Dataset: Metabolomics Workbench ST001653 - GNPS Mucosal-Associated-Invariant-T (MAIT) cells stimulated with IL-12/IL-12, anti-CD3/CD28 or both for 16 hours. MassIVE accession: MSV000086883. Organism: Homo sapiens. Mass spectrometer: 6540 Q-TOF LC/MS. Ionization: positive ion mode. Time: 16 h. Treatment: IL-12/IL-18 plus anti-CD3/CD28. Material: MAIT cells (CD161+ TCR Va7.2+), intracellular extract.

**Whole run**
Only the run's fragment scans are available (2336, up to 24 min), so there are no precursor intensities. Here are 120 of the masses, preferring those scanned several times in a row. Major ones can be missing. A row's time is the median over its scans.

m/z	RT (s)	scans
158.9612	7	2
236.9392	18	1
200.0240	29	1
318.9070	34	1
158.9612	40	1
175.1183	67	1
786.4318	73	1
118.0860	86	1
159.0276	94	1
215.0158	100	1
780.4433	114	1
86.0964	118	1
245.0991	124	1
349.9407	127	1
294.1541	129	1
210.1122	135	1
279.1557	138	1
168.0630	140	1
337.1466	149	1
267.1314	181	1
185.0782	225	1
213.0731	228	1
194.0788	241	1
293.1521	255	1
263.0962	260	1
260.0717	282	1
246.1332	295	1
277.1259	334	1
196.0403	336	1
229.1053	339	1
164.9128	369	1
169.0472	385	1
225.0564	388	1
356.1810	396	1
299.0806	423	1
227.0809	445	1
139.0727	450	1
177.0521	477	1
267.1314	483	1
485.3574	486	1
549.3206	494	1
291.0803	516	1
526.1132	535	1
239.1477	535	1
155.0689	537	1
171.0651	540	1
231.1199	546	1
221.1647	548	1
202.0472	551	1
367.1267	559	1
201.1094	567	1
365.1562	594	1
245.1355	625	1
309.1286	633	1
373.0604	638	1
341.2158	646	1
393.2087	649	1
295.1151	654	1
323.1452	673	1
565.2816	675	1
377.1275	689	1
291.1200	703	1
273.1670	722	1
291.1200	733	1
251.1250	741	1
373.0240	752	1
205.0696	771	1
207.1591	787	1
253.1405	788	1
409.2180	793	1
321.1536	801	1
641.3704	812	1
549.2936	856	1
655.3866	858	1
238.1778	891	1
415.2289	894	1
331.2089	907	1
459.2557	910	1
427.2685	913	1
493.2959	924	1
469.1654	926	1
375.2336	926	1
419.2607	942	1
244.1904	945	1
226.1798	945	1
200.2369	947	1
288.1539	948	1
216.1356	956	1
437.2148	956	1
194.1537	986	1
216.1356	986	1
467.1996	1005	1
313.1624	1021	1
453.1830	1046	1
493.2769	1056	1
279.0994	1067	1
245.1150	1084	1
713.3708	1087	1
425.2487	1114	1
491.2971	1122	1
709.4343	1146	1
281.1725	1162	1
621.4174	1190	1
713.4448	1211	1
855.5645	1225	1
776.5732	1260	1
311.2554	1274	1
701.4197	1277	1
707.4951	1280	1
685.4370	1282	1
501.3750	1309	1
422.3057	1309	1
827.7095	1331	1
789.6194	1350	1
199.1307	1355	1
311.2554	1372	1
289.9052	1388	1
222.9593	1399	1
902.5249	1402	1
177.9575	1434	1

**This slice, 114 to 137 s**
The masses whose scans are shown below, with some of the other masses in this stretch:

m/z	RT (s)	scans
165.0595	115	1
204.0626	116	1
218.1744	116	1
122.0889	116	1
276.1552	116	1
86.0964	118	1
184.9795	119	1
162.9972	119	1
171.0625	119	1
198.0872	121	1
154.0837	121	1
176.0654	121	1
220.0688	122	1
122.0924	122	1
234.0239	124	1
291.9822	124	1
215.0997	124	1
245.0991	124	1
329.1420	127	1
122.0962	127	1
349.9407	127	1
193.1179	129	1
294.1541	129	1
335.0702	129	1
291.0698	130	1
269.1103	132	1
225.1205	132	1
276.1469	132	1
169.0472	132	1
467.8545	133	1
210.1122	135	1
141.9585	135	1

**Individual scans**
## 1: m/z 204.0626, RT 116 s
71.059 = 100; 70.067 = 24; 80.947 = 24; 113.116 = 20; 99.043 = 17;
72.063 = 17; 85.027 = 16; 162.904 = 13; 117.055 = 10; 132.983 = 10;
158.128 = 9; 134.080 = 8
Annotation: Ion formula probably C9H11NNaO3+. Another ion of the same compound would help confirm this.

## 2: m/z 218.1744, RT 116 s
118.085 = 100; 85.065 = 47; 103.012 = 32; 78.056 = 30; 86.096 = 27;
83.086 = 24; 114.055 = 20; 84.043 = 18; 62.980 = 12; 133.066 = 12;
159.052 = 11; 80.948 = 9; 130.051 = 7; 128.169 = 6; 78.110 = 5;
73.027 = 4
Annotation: Likely formula C11H23NO3 ([M+H]+, ion C11H24NO3+).

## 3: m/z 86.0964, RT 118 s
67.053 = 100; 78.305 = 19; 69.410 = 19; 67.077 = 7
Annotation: Ion formula probably C5H12N+. A better scan would help confirm this. Much of the strong signal is not assigned to this ion.

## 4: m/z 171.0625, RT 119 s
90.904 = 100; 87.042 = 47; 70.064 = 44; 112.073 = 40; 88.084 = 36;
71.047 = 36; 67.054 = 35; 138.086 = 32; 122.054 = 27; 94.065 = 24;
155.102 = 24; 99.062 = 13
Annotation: Fragments with one fitting formula: 94.065 C6H8N+.

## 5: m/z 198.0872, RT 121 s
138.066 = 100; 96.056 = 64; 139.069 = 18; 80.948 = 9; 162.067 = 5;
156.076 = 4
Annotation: Likely formula C8H11N3O3 ([M+H]+, ion C8H12N3O3+).
Assigned peaks:
  162.067 = C8H8N3O+ loss of 2 H2O
  156.076 = C6H10N3O2+ loss of C2H2O
  138.066 = C6H8N3O+ loss of C2H4O2
  96.056 = C4H6N3+
Candidates for C8H11N3O3 [M+H]+, with the chance of each:
  3-(2-acetamido-1H-imidazol-5-yl)propanoic acid, CC(=O)Nc1ncc(CCC(=O)O)[nH]1 (0.19)
  CC(=O)Nc1nc[nH]c1CCC(=O)O (in silico) (0.03)
  something else (0.78)

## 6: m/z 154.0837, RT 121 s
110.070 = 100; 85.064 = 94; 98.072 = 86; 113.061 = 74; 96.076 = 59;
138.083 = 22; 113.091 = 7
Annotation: Ion formula probably C6H13NNaO2+. A better scan would help confirm this.
Assigned peaks:
  85.064 = C5H9O+ loss of CH4NNaO
Candidates for C6H13NO2 [M+Na]+, with the chance of each:
  4-(2-Hydroxyethyl)morpholine, OCCN1CCOCC1 (0.28)
  N-Methylvaline, CNC(C(=O)O)C(C)C (0.03)
  something else (0.69)

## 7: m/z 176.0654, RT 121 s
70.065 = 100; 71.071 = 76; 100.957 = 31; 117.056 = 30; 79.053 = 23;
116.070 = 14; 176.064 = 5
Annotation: No annotation.

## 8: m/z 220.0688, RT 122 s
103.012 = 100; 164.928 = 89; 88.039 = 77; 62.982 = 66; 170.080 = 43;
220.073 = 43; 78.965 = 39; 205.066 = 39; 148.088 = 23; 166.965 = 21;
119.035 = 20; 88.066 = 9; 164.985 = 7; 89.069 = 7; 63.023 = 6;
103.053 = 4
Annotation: Elutes with scan 5, and together they fit one molecule, C8H11N3O3, as [M+H]+ there and [M+Na]+ here. That would make the ion C8H11N3NaO3+.

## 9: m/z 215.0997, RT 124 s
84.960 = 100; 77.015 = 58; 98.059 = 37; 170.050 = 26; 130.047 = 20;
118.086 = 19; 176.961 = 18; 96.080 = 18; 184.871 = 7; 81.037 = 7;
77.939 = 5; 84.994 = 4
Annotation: Ion formula probably C7H16N2NaO4+. Another ion of the same compound would help confirm this. Much of the strong signal is not assigned to this ion.

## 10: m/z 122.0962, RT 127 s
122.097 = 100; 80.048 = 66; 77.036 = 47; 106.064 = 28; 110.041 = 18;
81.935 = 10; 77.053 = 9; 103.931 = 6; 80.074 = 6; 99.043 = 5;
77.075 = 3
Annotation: The ion is C8H12N+.

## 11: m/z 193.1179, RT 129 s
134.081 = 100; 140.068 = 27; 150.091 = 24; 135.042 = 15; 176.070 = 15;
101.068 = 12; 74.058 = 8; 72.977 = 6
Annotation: Likely formula C7H16N2O4 ([M+H]+, ion C7H17N2O4+). Likely class: Carboxylic acids and derivatives. A better scan would help confirm this.
Assigned peaks:
  134.081 = C5H12NO3+ loss of C2H5NO
Candidates for C7H16N2O4 [M+H]+, with the chance of each:
  NC(=O)CCNC(CO)(CO)CO (0.44)
  something else (0.56)

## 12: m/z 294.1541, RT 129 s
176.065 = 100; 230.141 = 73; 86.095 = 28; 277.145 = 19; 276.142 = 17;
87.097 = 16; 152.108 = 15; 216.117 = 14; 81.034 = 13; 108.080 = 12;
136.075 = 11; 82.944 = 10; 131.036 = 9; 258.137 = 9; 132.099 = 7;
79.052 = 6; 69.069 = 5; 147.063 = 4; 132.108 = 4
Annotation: Likely formula C12H23NO7 ([M+H]+, ion C12H24NO7+). Much of the strong signal is not assigned to this ion.

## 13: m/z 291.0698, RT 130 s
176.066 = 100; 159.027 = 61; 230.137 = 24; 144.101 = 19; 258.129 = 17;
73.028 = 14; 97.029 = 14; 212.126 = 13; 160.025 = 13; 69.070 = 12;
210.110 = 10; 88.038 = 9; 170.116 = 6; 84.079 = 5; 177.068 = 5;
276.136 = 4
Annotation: [M+Na]+ of C10H12N4O5, probably Inosine, O=c1nc[nH]c2c1ncn2C1OC(CO)C(O)C1O. Likely class: Purine nucleosides. A better scan would help confirm this.
Assigned peaks:
  176.066 = C5H10N3O4+
  160.025 = C5H6NO5+
  97.029 = C5H5O2+
  88.038 = C3H6NO2+
  73.028 = C3H5O2+
  69.070 = C5H9+
Candidates for C10H12N4O5 [M+Na]+, with the chance of each:
  Inosine, O=c1nc[nH]c2c1ncn2C1OC(CO)C(O)C1O (0.77)
  Allopurinol riboside, OCC1OC(n2ncc3c(O)ncnc32)C(O)C1O (0.03)
  something else (0.20)

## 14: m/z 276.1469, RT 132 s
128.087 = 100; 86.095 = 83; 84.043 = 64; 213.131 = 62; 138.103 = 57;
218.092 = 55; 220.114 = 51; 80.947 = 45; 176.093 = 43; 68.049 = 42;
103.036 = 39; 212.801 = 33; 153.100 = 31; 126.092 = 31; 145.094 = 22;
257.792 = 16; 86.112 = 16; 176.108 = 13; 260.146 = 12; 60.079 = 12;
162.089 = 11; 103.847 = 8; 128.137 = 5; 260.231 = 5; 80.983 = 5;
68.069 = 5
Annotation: Fragments with one fitting formula: 126.092 C7H12NO+, 68.049 C4H6N+.

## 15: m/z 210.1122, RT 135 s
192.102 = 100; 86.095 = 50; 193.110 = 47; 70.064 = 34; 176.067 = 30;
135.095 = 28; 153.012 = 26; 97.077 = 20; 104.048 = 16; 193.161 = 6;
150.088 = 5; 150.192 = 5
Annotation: The ion is C11H16NO3+.

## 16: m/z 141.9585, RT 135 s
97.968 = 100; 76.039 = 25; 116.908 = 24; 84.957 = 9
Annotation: Reads as inorganic or metal-containing ion.

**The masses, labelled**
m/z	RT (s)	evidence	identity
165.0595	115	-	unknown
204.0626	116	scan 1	tentatively C9H11NNaO3+
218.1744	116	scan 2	probably C11H23NO3 [M+H]+
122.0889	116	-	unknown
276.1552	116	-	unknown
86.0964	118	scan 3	tentatively C5H12N+ (the spectrum may be mixed)
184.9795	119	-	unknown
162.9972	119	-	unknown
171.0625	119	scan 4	unknown
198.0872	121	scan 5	probably C8H11N3O3 [M+H]+
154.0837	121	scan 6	tentatively C6H13NNaO2+
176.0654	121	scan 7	unknown
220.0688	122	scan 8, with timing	probably [M+Na]+ of the molecule that gives 198.0872 (C8H11N3O3)
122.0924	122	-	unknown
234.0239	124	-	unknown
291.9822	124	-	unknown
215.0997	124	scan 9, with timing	probably [M+Na]+ of the molecule that gives 193.1179 (C7H16N2O4)
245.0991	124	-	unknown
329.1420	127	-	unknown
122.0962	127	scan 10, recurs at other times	probably C8H12N+ (perhaps background, or a peak's tail)
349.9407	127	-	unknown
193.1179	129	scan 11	probably C7H16N2O4 [M+H]+
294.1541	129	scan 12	probably C12H23NO7 [M+H]+ (the spectrum may be mixed)
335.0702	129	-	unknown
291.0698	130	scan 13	likely Inosine, C10H12N4O5 [M+Na]+
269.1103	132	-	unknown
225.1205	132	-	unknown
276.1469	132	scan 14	unknown
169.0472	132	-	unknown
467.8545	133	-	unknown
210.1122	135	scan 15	probably C11H16NO3+
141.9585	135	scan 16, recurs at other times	probably an inorganic or metal-containing ion (perhaps background, or a peak's tail)

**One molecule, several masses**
- At 121 s, 2 masses probably come from one molecule, C8H11N3O3: 198.0872 [M+H]+ and 220.0688 [M+Na]+.
- At 129 s, 2 masses probably come from one molecule, C7H16N2O4: 193.1179 [M+H]+ and 215.0997 [M+Na]+.